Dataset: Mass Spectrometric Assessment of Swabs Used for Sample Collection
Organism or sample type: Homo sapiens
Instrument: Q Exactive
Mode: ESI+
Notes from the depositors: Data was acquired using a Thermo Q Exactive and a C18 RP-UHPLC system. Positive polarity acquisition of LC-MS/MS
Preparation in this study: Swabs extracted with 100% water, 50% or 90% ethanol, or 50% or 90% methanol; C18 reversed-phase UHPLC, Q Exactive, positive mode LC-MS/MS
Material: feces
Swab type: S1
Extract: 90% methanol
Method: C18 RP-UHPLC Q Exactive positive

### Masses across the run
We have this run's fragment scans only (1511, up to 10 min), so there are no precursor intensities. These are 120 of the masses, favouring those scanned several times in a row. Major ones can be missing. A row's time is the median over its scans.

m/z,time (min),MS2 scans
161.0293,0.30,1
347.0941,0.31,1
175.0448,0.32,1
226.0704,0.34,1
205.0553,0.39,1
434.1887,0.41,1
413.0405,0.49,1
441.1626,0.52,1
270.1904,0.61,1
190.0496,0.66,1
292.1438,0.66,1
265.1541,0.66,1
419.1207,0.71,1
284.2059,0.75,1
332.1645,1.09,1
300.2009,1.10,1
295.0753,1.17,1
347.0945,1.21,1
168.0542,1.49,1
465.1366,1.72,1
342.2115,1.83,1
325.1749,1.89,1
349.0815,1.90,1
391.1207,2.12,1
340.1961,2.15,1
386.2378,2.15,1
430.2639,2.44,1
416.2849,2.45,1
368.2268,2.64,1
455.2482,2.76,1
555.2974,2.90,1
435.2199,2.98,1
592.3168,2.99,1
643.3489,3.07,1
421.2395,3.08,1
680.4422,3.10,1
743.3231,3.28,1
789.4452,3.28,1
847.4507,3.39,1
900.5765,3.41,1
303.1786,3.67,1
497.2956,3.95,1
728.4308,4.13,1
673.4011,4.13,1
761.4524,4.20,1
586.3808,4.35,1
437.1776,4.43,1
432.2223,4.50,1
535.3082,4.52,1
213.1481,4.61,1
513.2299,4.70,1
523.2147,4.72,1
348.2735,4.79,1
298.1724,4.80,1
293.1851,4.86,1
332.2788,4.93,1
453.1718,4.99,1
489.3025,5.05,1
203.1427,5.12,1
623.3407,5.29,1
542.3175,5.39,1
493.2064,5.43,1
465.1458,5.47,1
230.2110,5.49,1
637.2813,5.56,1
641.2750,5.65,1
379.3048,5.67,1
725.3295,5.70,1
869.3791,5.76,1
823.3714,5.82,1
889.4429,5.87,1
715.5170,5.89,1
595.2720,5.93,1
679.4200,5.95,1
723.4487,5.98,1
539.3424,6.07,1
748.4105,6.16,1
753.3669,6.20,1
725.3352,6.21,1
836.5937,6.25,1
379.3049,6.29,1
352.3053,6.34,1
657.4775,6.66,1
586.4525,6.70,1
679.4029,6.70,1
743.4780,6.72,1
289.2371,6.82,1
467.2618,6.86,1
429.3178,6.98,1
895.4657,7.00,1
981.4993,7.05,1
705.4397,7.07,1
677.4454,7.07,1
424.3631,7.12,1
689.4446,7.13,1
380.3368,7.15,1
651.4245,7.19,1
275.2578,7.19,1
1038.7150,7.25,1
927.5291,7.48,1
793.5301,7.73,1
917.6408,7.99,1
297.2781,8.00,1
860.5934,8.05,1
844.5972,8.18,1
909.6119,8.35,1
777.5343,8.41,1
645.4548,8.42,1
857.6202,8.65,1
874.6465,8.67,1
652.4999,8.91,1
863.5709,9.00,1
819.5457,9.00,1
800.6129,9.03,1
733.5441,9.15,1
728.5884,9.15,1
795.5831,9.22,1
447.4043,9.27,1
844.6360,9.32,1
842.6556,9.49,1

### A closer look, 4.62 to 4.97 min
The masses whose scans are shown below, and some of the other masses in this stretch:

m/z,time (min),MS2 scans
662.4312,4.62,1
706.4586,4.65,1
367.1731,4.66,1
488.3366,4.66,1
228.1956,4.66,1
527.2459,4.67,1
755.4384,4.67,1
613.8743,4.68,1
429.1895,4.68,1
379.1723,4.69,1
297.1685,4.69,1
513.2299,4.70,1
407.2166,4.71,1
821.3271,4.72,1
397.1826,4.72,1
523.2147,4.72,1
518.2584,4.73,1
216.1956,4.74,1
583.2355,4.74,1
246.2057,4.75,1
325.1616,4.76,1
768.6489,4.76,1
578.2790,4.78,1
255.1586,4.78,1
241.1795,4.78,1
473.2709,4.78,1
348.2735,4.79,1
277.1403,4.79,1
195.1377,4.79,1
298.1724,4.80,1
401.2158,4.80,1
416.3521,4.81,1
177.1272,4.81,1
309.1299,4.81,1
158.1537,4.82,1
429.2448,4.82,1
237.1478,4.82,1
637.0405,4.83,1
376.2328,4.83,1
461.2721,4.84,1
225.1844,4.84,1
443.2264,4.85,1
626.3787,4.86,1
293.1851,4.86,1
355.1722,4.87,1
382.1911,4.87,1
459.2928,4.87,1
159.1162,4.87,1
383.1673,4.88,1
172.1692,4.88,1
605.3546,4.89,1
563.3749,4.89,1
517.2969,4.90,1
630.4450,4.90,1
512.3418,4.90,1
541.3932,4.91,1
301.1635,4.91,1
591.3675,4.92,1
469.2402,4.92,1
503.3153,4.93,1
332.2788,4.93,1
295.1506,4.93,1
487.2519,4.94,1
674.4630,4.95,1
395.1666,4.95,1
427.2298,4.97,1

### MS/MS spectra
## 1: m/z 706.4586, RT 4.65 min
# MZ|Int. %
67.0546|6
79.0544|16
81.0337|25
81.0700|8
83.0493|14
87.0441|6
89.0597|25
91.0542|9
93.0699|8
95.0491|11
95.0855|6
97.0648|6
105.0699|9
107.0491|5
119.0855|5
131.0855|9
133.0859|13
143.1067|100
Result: Ion C32H68NO15+, likely [M+NH4]+ of C32H64O15; structure open.
Annotated peaks:
  67.0546 C5H7+
  79.0544 C6H7+
  81.0337 C5H5O+
  81.0700 C6H9+
  83.0493 C5H7O+
  87.0441 C4H7O2+
  89.0597 C4H9O2+
  91.0542 C7H7+
  93.0699 C7H9+
  95.0491 C6H7O+
  95.0855 C7H11+
  97.0648 C6H9O+
  105.0699 C8H9+
  107.0491 C7H7O+
  119.0855 C9H11+
  143.1067 C8H15O2+
Ranked candidates for C32H64O15 [M+NH4]+:
  CCCCCC(=O)OCCOCCOCCOCCOCCOCCOCCOCCOCCOCCOCCOCCOCCO (in silico): 12%
  not listed: 88%

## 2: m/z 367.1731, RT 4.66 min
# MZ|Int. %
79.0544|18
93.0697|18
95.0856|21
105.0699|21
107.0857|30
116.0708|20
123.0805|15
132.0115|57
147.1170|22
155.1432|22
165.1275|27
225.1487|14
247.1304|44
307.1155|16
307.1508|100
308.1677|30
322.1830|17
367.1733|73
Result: Ion C17H28NaO7+, likely [M+Na]+ of C17H28O7; structure open. A better scan would help confirm this.
Annotated peaks:
  79.0544 C6H7+
  93.0697 C7H9+
  95.0856 C7H11+
  105.0699 C8H9+
  107.0857 C8H11+
  123.0805 C8H11O+
  147.1170 C11H15+
  155.1432 C10H19O+
  165.1275 C11H17O+
  225.1487 C13H21O3+
  247.1304 C13H20NaO3+
  307.1155 C14H20NaO6+ (loss of C3H8O)
  307.1508 C15H24NaO5+ (loss of C2H4O2)
  367.1733 C17H28NaO7+ (precursor)

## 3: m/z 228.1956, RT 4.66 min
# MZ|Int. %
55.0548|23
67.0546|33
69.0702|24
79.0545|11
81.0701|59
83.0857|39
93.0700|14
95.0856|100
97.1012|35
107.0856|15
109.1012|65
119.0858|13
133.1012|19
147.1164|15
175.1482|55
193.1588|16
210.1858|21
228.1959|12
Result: Ion formula C13H26NO2+; adduct and structure open. Likely class: Fatty Acyls.
Annotated peaks:
  55.0548 C4H7+
  67.0546 C5H7+
  69.0702 C5H9+
  79.0545 C6H7+
  81.0701 C6H9+
  83.0857 C6H11+
  93.0700 C7H9+
  95.0856 C7H11+
  97.1012 C7H13+
  107.0856 C8H11+
  109.1012 C8H13+
  119.0858 C9H11+
  147.1164 C11H15+
  175.1482 C13H19+ (loss of 2 H2O + NH3)
  193.1588 C13H21O+ (loss of H2O + NH3)
  210.1858 C13H24NO+ (loss of H2O)
  228.1959 C13H26NO2+ (precursor)

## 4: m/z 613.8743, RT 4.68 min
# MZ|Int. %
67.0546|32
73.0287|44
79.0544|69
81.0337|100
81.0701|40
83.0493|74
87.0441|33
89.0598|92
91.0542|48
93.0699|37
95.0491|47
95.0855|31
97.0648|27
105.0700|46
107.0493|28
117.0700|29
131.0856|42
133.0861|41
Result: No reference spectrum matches. Candidate ion formulas, none certain: C13H13BrNO18S2+, score 0.11. By mass alone: 117.0700 C9H9+, 107.0493 C7H7O+, 105.0700 C8H9+, 97.0648 C6H9O+, 95.0855 C7H11+, 95.0491 C6H7O+, 93.0699 C7H9+, 91.0542 C7H7+, 89.0598 C4H9O2+, 87.0441 C4H7O2+, 83.0493 C5H7O+, 81.0701 C6H9+, 81.0337 C5H5O+, 79.0544 C6H7+, 73.0287 C3H5O2+, 67.0546 C5H7+. Often a marker: 91.0542 (benzyl or tropylium), 89.0598 (polyethylene glycol unit); isomers are possible.

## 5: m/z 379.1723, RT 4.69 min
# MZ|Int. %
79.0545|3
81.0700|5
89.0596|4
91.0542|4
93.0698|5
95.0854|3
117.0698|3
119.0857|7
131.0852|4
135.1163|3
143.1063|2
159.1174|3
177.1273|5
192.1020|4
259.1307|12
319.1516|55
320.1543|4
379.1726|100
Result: Ion C18H28NaO7+, likely [M+Na]+ of C18H28O7; structure open.
Annotated peaks:
  79.0545 C6H7+
  81.0700 C6H9+
  89.0596 C4H9O2+
  91.0542 C7H7+
  93.0698 C7H9+
  95.0854 C7H11+
  117.0698 C9H9+
  119.0857 C9H11+
  135.1163 C10H15+
  159.1174 C12H15+
  177.1273 C12H17O+
  259.1307 C14H20NaO3+
  319.1516 C16H24NaO5+ (loss of C2H4O2)
  379.1726 C18H28NaO7+ (precursor)

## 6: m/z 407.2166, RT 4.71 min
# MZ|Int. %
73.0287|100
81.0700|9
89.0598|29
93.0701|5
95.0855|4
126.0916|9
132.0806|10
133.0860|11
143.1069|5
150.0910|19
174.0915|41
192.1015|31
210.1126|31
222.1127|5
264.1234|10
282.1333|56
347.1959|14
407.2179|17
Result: Tentative composition C21H31N2O6+.
Annotated peaks:
  73.0287 C3H5O2+
  81.0700 C6H9+
  93.0701 C7H9+
  95.0855 C7H11+
  126.0916 C7H12NO+
  132.0806 C9H10N+
  143.1069 C8H15O2+
  150.0910 C9H12NO+
  174.0915 C11H12NO+
  192.1015 C11H14NO2+
  210.1126 C11H16NO3+
  222.1127 C12H16NO3+
  264.1234 C14H18NO4+
  282.1333 C14H20NO5+
  347.1959 C19H27N2O4+ (loss of C2H4O2)
  407.2179 C21H31N2O6+ (precursor)

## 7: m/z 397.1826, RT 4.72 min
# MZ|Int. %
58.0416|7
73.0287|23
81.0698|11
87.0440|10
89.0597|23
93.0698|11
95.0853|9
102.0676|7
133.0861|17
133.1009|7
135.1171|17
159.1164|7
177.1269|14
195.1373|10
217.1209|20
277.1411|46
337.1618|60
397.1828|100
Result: Ion C18H30NaO8+, likely [M+Na]+ of C18H30O8; structure open.
Annotated peaks:
  73.0287 C3H5O2+
  81.0698 C6H9+
  87.0440 C4H7O2+
  89.0597 C4H9O2+
  93.0698 C7H9+
  95.0853 C7H11+
  135.1171 C10H15+
  159.1164 C12H15+
  177.1269 C12H17O+
  195.1373 C12H19O2+
  217.1209 C12H18NaO2+
  277.1411 C14H22NaO4+
  337.1618 C16H26NaO6+ (loss of C2H4O2)
  397.1828 C18H30NaO8+ (precursor)

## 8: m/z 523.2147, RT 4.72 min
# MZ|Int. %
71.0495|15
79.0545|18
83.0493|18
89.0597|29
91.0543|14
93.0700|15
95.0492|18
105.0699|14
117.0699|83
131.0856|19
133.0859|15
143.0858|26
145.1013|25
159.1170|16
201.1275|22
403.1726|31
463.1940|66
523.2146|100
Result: Ion C24H36NaO11+, likely [M+Na]+ of C24H36O11; structure open.
Annotated peaks:
  71.0495 C4H7O+
  79.0545 C6H7+
  83.0493 C5H7O+
  89.0597 C4H9O2+
  91.0543 C7H7+
  93.0700 C7H9+
  95.0492 C6H7O+
  105.0699 C8H9+
  117.0699 C9H9+
  143.0858 C11H11+
  145.1013 C11H13+
  159.1170 C12H15+
  201.1275 C14H17O+
  403.1726 C20H28NaO7+
  463.1940 C22H32NaO9+ (loss of C2H4O2)
  523.2146 C24H36NaO11+ (precursor)

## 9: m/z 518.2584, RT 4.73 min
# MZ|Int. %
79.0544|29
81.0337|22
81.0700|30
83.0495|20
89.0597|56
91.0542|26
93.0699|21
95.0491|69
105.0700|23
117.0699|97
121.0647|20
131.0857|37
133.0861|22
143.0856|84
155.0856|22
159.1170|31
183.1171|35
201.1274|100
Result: Elutes with scan 8, and together they fit one molecule, C24H36O11, as [M+Na]+ there and [M+NH4]+ here. The ion is then C24H40NO11+.
Annotated peaks:
  79.0544 C6H7+
  81.0337 C5H5O+
  81.0700 C6H9+
  83.0495 C5H7O+
  89.0597 C4H9O2+
  91.0542 C7H7+
  93.0699 C7H9+
  95.0491 C6H7O+
  105.0700 C8H9+
  117.0699 C9H9+
  121.0647 C8H9O+
  143.0856 C11H11+
  155.0856 C12H11+
  159.1170 C12H15+
  183.1171 C14H15+
  201.1274 C14H17O+

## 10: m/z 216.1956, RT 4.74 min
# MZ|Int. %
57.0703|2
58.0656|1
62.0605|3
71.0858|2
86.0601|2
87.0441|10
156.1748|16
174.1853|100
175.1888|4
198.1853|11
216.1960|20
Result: Ion formula C12H26NO2+; adduct and structure open.
Annotated peaks:
  87.0441 C4H7O2+
  156.1748 C10H22N+ (loss of C2H4O2)
  174.1853 C10H24NO+ (loss of C2H2O)
  198.1853 C12H24NO+ (loss of H2O)
  216.1960 C12H26NO2+ (precursor)

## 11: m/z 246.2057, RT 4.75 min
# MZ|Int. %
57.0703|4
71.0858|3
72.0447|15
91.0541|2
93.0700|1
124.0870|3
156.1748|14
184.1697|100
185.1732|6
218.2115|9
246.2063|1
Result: Ion C13H28NO3+, likely [M+H]+ of C13H27NO3; structure open.
Annotated peaks:
  57.0703 C4H9+
  72.0447 C3H6NO+
  156.1748 C10H22N+ (loss of C3H6O3)
  184.1697 C11H22NO+ (loss of C2H6O2)
  218.2115 C12H28NO2+ (loss of CO)
  246.2063 C13H28NO3+ (precursor)
Ranked candidates for C13H27NO3 [M+H]+:
  CCCCCCCCN(C=O)CCOCCO (in silico): 14%
  N-[2-(2-hydroxyethoxy)ethyl]nonanamide, CCCCCCCCC(=O)NCCOCCO: 8%
  not listed: 78%

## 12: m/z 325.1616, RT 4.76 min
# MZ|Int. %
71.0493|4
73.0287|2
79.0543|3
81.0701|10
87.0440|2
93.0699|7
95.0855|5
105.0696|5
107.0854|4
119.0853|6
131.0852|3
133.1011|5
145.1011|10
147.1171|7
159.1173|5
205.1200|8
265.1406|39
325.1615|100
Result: Ion C15H26NaO6+, likely [M+Na]+ of C15H26O6; structure open.
Annotated peaks:
  71.0493 C4H7O+
  73.0287 C3H5O2+
  79.0543 C6H7+
  81.0701 C6H9+
  87.0440 C4H7O2+
  93.0699 C7H9+
  95.0855 C7H11+
  105.0696 C8H9+
  107.0854 C8H11+
  119.0853 C9H11+
  145.1011 C11H13+
  147.1171 C11H15+
  159.1173 C12H15+
  205.1200 C11H18NaO2+
  265.1406 C13H22NaO4+ (loss of C2H4O2)
  325.1615 C15H26NaO6+ (precursor)

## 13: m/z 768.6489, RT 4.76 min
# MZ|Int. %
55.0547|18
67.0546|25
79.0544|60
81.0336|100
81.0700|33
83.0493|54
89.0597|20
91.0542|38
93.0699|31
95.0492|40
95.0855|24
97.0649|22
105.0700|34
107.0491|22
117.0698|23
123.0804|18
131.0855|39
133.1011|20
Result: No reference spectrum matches. No formula scored well. By mass alone: 123.0804 C8H11O+, 117.0698 C9H9+, 107.0491 C7H7O+, 105.0700 C8H9+, 97.0649 C6H9O+, 95.0855 C7H11+, 95.0492 C6H7O+, 93.0699 C7H9+, 91.0542 C7H7+, 89.0597 C4H9O2+, 83.0493 C5H7O+, 81.0700 C6H9+, 81.0336 C5H5O+, 79.0544 C6H7+, 67.0546 C5H7+, 55.0547 C4H7+. Often a marker: 91.0542 (benzyl or tropylium), 89.0597 (polyethylene glycol unit); isomers are possible.

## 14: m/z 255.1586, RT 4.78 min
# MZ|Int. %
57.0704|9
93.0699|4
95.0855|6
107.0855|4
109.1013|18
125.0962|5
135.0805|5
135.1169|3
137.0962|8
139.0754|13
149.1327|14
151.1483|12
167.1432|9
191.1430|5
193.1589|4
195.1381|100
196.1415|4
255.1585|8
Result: Ion formula C14H23O4+; adduct and structure open.
Annotated peaks:
  57.0704 C4H9+
  95.0855 C7H11+
  107.0855 C8H11+
  109.1013 C8H13+
  125.0962 C8H13O+
  135.0805 C9H11O+
  137.0962 C9H13O+
  139.0754 C8H11O2+
  149.1327 C11H17+
  151.1483 C11H19+
  167.1432 C11H19O+ (loss of C3H4O3)
  191.1430 C13H19O+ (loss of CH2O2 + H2O)
  195.1381 C12H19O2+ (loss of C2H4O2)
  255.1585 C14H23O4+ (precursor)

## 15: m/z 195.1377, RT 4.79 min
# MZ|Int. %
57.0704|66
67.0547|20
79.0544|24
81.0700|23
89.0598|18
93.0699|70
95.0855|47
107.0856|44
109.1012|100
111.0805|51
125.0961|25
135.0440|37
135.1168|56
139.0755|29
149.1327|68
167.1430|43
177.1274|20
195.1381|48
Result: Ion formula C12H19O2+; adduct and structure open.
Annotated peaks:
  57.0704 C4H9+
  67.0547 C5H7+
  79.0544 C6H7+
  81.0700 C6H9+
  93.0699 C7H9+
  95.0855 C7H11+
  107.0856 C8H11+ (loss of C4H8O2)
  109.1012 C8H13+ (loss of C4H6O2)
  111.0805 C7H11O+ (loss of C5H8O)
  125.0961 C8H13O+ (loss of C4H6O)
  135.1168 C10H15+ (loss of C2H4O2)
  139.0755 C8H11O2+ (loss of C4H8)
  149.1327 C11H17+ (loss of CH2O2)
  167.1430 C11H19O+ (loss of CO)
  177.1274 C12H17O+ (loss of H2O)
  195.1381 C12H19O2+ (precursor)

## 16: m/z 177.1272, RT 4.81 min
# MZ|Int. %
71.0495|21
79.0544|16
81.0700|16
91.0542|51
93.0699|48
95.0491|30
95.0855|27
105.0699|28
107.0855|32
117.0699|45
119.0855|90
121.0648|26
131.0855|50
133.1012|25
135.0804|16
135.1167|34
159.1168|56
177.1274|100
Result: Ion formula C12H17O+; adduct and structure open.
Annotated peaks:
  71.0495 C4H7O+
  79.0544 C6H7+ (loss of C6H10O)
  81.0700 C6H9+ (loss of C6H8O)
  91.0542 C7H7+ (loss of C5H10O)
  93.0699 C7H9+ (loss of C5H8O)
  95.0491 C6H7O+ (loss of C6H10)
  95.0855 C7H11+ (loss of C5H6O)
  105.0699 C8H9+ (loss of C4H8O)
  107.0855 C8H11+ (loss of C4H6O)
  117.0699 C9H9+ (loss of C3H8O)
  119.0855 C9H11+ (loss of C3H6O)
  121.0648 C8H9O+ (loss of C4H8)
  135.0804 C9H11O+ (loss of C3H6)
  135.1167 C10H15+ (loss of C2H2O)
  159.1168 C12H15+ (loss of H2O)
  177.1274 C12H17O+ (precursor)

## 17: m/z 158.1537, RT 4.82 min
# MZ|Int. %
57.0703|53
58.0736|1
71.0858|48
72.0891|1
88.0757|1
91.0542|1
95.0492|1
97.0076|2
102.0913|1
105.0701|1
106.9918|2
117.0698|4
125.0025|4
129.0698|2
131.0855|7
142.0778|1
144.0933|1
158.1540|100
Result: Ion formula C9H20NO+; adduct and structure open.
Annotated peaks:
  57.0703 C4H9+
  71.0858 C5H11+ (loss of C4H9NO)
  158.1540 C9H20NO+ (precursor)

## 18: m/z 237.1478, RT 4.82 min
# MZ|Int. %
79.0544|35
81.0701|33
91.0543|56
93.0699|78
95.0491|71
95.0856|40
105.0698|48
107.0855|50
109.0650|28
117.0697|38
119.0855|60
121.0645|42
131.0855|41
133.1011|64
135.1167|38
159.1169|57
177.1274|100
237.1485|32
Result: Ion formula C14H21O3+; adduct and structure open.
Annotated peaks:
  79.0544 C6H7+
  81.0701 C6H9+
  91.0543 C7H7+
  93.0699 C7H9+
  95.0491 C6H7O+
  95.0856 C7H11+
  105.0698 C8H9+
  107.0855 C8H11+
  109.0650 C7H9O+
  117.0697 C9H9+
  119.0855 C9H11+
  121.0645 C8H9O+
  135.1167 C10H15+
  159.1169 C12H15+ (loss of C2H6O3)
  177.1274 C12H17O+ (loss of C2H4O2)
  237.1485 C14H21O3+ (precursor)

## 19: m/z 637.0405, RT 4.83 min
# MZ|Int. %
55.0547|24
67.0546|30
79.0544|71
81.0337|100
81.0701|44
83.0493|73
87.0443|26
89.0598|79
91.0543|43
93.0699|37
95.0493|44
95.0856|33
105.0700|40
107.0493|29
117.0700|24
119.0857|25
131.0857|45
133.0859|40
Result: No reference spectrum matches. Candidate ion formulas, none certain: C24H17N2O19+, score 0.16. By mass alone: 119.0857 C9H11+, 117.0700 C9H9+, 107.0493 C7H7O+, 105.0700 C8H9+, 95.0856 C7H11+, 95.0493 C6H7O+, 93.0699 C7H9+, 91.0543 C7H7+, 89.0598 C4H9O2+, 87.0443 C4H7O2+, 83.0493 C5H7O+, 81.0701 C6H9+, 81.0337 C5H5O+, 79.0544 C6H7+, 67.0546 C5H7+, 55.0547 C4H7+. Often a marker: 91.0543 (benzyl or tropylium), 89.0598 (polyethylene glycol unit); isomers are possible.

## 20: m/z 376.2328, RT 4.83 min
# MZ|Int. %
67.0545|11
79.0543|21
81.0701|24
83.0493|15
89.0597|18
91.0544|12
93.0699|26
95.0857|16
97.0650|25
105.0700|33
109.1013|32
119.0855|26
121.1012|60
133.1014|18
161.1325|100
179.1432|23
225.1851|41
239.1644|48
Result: Ion C18H34NO7+, likely [M+NH4]+ of C18H30O7; structure open.
Annotated peaks:
  67.0545 C5H7+
  79.0543 C6H7+
  81.0701 C6H9+
  83.0493 C5H7O+
  89.0597 C4H9O2+
  91.0544 C7H7+
  93.0699 C7H9+
  95.0857 C7H11+
  97.0650 C6H9O+
  105.0700 C8H9+
  109.1013 C8H13+
  119.0855 C9H11+
  121.1012 C9H13+
  161.1325 C12H17+
  179.1432 C12H19O+
  225.1851 C14H25O2+
  239.1644 C14H23O3+

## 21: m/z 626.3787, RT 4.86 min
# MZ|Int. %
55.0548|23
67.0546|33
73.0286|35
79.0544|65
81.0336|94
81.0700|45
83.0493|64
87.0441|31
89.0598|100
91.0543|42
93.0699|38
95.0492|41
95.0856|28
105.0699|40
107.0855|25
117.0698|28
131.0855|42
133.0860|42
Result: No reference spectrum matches. Candidate ion formulas, none certain: C35H52N3O7+, score 0.37. By mass alone: 117.0698 C9H9+, 107.0855 C8H11+, 105.0699 C8H9+, 95.0856 C7H11+, 95.0492 C6H7O+, 93.0699 C7H9+, 91.0543 C7H7+, 89.0598 C4H9O2+, 87.0441 C4H7O2+, 83.0493 C5H7O+, 81.0700 C6H9+, 81.0336 C5H5O+, 79.0544 C6H7+, 73.0286 C3H5O2+, 67.0546 C5H7+, 55.0548 C4H7+. Often a marker: 91.0543 (benzyl or tropylium), 89.0598 (polyethylene glycol unit); isomers are possible.

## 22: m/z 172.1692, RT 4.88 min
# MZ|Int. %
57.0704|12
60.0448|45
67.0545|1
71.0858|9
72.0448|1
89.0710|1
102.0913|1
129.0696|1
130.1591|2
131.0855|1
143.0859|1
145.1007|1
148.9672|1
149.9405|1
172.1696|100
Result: Ion C10H22NO+, likely [M+H]+ of C10H21NO; structure open.
Annotated peaks:
  57.0704 C4H9+
  60.0448 C2H6NO+
  71.0858 C5H11+
  172.1696 C10H22NO+ (precursor)
Ranked candidates for C10H21NO [M+H]+:
  N-octan-3-ylacetamide, CCCCCC(CC)NC(C)=O: 10%
  not listed: 90%

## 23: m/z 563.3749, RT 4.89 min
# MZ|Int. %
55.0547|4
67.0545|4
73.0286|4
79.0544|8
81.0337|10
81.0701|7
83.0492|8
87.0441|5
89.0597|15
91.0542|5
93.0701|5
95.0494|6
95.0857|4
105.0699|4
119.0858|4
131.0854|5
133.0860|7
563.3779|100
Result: Likely PPG (9), CC(O)COC(C)COC(C)COC(C)COC(C)COC(C)COC(C)COC(C)COC(C)CO (C27H56O10, [M+Na]+). Likely class: Organooxygen compounds. This ion alone may not settle the call.
Annotated peaks:
  55.0547 C4H7+
  67.0545 C5H7+
  73.0286 C3H5O2+
  79.0544 C6H7+
  81.0337 C5H5O+
  81.0701 C6H9+
  83.0492 C5H7O+
  87.0441 C4H7O2+
  89.0597 C4H9O2+
  91.0542 C7H7+
  93.0701 C7H9+
  95.0494 C6H7O+
  95.0857 C7H11+
  105.0699 C8H9+
  119.0858 C9H11+
  563.3779 C27H56NaO10+ (precursor)

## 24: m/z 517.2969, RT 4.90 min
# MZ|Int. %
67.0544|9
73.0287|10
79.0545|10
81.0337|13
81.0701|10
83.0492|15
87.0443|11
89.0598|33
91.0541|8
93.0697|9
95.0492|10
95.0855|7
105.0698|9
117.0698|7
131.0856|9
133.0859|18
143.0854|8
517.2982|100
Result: Ion C24H46NaO10+, likely [M+Na]+ of C24H46O10; structure open. This ion alone may not settle the call.
Annotated peaks:
  67.0544 C5H7+
  73.0287 C3H5O2+
  79.0545 C6H7+
  81.0337 C5H5O+
  81.0701 C6H9+
  83.0492 C5H7O+
  87.0443 C4H7O2+
  89.0598 C4H9O2+
  91.0541 C7H7+
  93.0697 C7H9+
  95.0492 C6H7O+
  95.0855 C7H11+
  105.0698 C8H9+
  117.0698 C9H9+
  143.0854 C11H11+
  517.2982 C24H46NaO10+ (precursor)

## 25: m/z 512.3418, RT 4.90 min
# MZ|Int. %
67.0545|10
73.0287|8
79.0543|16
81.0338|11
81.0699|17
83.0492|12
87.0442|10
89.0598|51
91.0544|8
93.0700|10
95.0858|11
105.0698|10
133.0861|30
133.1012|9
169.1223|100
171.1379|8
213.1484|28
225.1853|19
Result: Appears at about the same time as scan 24, and together they fit one molecule, C24H46O10, as [M+Na]+ there and [M+NH4]+ here. The ion is then C24H50NO10+.
Annotated peaks:
  67.0545 C5H7+
  73.0287 C3H5O2+
  79.0543 C6H7+
  81.0338 C5H5O+
  81.0699 C6H9+
  83.0492 C5H7O+
  87.0442 C4H7O2+
  89.0598 C4H9O2+
  91.0544 C7H7+
  93.0700 C7H9+
  95.0858 C7H11+
  105.0698 C8H9+
  169.1223 C10H17O2+
  171.1379 C10H19O2+
  213.1484 C12H21O3+
  225.1853 C14H25O2+

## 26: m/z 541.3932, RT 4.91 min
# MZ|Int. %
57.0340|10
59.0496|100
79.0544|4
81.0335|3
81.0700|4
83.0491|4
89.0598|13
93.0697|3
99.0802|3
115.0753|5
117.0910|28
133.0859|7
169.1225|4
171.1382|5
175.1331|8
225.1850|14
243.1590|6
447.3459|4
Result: Comes out with scan 23, and the two masses fit one molecule, C27H56O10, as [M+Na]+ there and [M+H]+ here. [M+H]+ of C27H56O10. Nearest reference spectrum PPG (9), CC(CO)OCC(C)OCC(C)OCC(C)OCC(C)OCC(C)OCC(C)OCC(C)OCC(C)O; the fit is partial, so an isomer is as likely.
Annotated peaks:
  57.0340 C3H5O+
  59.0496 C3H7O+
  99.0802 C6H11O+
  115.0753 C6H11O2+
  117.0910 C6H13O2+
  175.1331 C9H19O3+

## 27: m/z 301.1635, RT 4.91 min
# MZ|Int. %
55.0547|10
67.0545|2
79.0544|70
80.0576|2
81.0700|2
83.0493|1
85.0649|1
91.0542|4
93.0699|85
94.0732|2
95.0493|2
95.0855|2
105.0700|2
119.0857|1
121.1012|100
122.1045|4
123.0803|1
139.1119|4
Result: Ion C15H25O6+, likely [M+H]+ of C15H24O6; structure open.
Annotated peaks:
  55.0547 C4H7+
  79.0544 C6H7+
  93.0699 C7H9+
  121.1012 C9H13+
  139.1119 C9H15O+

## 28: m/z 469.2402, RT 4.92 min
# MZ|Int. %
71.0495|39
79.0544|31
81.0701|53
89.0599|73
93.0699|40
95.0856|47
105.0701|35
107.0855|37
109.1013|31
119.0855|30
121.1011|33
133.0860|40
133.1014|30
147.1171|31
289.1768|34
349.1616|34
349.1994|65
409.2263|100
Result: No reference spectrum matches. No formula scored well. Losses from the precursor: C6H12O6 to 289.1768. By mass alone: 147.1171 C11H15+, 121.1011 C9H13+, 119.0855 C9H11+, 109.1013 C8H13+, 107.0855 C8H11+, 105.0701 C8H9+, 95.0856 C7H11+, 93.0699 C7H9+, 89.0599 C4H9O2+, 81.0701 C6H9+, 79.0544 C6H7+, 71.0495 C4H7O+. Often a marker: 89.0599 (polyethylene glycol unit); isomers are possible.

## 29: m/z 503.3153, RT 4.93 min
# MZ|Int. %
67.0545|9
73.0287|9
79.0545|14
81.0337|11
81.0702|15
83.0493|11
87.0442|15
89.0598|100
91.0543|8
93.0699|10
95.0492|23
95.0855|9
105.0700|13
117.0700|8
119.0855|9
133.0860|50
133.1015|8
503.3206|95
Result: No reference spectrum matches. No formula scored well. By mass alone: 119.0855 C9H11+, 117.0700 C9H9+, 105.0700 C8H9+, 95.0855 C7H11+, 95.0492 C6H7O+, 93.0699 C7H9+, 91.0543 C7H7+, 89.0598 C4H9O2+, 87.0442 C4H7O2+, 83.0493 C5H7O+, 81.0702 C6H9+, 81.0337 C5H5O+, 79.0545 C6H7+, 73.0287 C3H5O2+, 67.0545 C5H7+. Often a marker: 89.0598 (polyethylene glycol unit); isomers are possible.

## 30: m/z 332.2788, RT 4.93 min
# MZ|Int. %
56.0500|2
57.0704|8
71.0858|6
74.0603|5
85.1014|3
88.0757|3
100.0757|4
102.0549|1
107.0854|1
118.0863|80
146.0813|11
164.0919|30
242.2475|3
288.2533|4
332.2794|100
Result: Ion formula C18H38NO4+; adduct and structure open.
Annotated peaks:
  57.0704 C4H9+
  71.0858 C5H11+
  74.0603 C3H8NO+
  88.0757 C4H10NO+
  100.0757 C5H10NO+
  118.0863 C5H12NO2+
  146.0813 C6H12NO3+
  164.0919 C6H14NO4+
  288.2533 C16H34NO3+ (loss of C2H4O)
  332.2794 C18H38NO4+ (precursor)

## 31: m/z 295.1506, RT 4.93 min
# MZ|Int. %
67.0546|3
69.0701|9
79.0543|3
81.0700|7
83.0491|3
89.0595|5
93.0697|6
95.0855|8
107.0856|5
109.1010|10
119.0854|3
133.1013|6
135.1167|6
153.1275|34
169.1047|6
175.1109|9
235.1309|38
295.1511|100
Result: Tentative composition C11H23N2O7+. This spectrum alone may not be enough to confirm it.
Annotated peaks:
  67.0546 C5H7+
  69.0701 C5H9+
  79.0543 C6H7+
  81.0700 C6H9+
  83.0491 C5H7O+
  89.0595 C4H9O2+
  93.0697 C7H9+
  95.0855 C7H11+
  107.0856 C8H11+
  109.1010 C8H13+
  119.0854 C9H11+
  135.1167 C10H15+
  153.1275 C10H17O+
  295.1511 C11H23N2O7+ (precursor)
Ranked candidates for C11H22N2O7 [M+H]+:
  NCCCC(NCC(=O)C(O)C(O)C(O)CO)C(=O)O: 10%
  NC(CCCNCC(=O)C(O)C(O)C(O)CO)C(=O)O (in silico): 4%
  not listed: 86%

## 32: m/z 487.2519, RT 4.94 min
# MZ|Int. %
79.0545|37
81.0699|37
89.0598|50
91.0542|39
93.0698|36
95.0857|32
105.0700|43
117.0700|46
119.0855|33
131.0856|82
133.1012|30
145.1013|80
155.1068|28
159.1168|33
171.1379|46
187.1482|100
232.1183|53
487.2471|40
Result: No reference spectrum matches. Candidate ion formulas, none certain: C24H39O10+, score 0.39. By mass alone: 171.1379 C10H19O2+, 159.1168 C12H15+, 155.1068 C9H15O2+, 145.1013 C11H13+, 119.0855 C9H11+, 117.0700 C9H9+, 105.0700 C8H9+, 95.0857 C7H11+, 93.0698 C7H9+, 91.0542 C7H7+, 89.0598 C4H9O2+, 81.0699 C6H9+, 79.0545 C6H7+. Often a marker: 91.0542 (benzyl or tropylium), 89.0598 (polyethylene glycol unit); isomers are possible.

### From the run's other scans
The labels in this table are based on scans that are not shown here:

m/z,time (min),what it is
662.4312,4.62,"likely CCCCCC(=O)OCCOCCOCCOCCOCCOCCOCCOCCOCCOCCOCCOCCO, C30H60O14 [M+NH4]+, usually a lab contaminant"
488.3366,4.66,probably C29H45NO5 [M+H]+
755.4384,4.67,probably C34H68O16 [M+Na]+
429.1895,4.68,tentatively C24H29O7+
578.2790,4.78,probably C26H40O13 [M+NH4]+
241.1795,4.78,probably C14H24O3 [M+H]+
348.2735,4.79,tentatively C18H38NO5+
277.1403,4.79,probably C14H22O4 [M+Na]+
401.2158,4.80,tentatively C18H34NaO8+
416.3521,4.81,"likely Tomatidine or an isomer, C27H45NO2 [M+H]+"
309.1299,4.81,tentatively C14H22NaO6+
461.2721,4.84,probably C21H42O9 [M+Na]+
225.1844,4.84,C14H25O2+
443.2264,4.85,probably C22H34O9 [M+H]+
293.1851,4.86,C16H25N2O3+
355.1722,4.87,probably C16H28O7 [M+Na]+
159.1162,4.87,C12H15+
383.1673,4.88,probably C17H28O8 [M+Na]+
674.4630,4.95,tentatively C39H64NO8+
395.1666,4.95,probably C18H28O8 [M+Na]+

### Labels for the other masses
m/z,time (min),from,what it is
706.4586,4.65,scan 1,probably C32H64O15 [M+NH4]+
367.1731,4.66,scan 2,probably C17H28O7 [M+Na]+
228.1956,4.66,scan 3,C13H26NO2+
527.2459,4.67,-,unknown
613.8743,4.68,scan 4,unknown
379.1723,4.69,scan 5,probably C18H28O7 [M+Na]+
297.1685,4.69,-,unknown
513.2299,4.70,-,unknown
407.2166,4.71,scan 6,tentatively C21H31N2O6+
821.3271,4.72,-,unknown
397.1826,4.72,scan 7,probably C18H30O8 [M+Na]+
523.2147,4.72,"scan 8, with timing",probably [M+Na]+ of the molecule that gives 518.2584 (C24H36O11)
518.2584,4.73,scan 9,probably C24H36O11 [M+NH4]+
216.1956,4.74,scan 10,C12H26NO2+
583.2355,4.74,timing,probably [M+Na]+ of the molecule that gives 578.2790 (C26H40O13)
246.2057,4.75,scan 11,probably C13H27NO3 [M+H]+
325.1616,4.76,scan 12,probably C15H26O6 [M+Na]+
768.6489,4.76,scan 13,unknown
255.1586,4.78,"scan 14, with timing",probably [M+H]+ of the molecule that gives 277.1403 (C14H22O4)
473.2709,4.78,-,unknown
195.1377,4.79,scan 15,C12H19O2+
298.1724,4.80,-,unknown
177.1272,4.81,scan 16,C12H17O+
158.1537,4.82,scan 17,C9H20NO+
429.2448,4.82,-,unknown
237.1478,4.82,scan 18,C14H21O3+
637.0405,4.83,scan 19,unknown
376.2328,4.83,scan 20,probably C18H30O7 [M+NH4]+
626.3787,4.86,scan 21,unknown
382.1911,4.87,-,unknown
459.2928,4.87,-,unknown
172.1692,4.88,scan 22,probably C10H21NO [M+H]+
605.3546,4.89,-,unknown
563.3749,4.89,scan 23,"likely PPG (9), C27H56O10 [M+Na]+, usually a lab contaminant"
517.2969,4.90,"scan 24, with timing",probably [M+Na]+ of the molecule that gives 512.3418 (C24H46O10)
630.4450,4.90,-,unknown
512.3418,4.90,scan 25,probably C24H46O10 [M+NH4]+
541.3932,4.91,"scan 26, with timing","probably [M+H]+ of the molecule that gives 563.3749 (likely PPG (9)), usually a lab contaminant"
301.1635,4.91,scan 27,probably C15H24O6 [M+H]+
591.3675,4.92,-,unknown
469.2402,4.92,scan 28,unknown
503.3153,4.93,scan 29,unknown
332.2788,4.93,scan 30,C18H38NO4+
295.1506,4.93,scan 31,tentatively C11H23N2O7+
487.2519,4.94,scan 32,unknown
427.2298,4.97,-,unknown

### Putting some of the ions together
- At 4.73 min, 2 masses probably come from one molecule, C24H36O11: 518.2584 [M+NH4]+ and 523.2147 [M+Na]+.
- At 4.78 min, 2 masses probably come from one molecule, C26H40O13: 578.2790 [M+NH4]+ and 583.2355 [M+Na]+.
- At 4.79 min, 2 masses probably come from one molecule, C14H22O4: 277.1403 [M+Na]+ and 255.1586 [M+H]+.
- At 4.89 min, 2 masses probably come from one molecule, likely PPG (9) (C27H56O10), usually a lab contaminant: 563.3749 [M+Na]+ and 541.3932 [M+H]+.
- At 4.90 min, 2 masses probably come from one molecule, C24H46O10: 512.3418 [M+NH4]+ and 517.2969 [M+Na]+.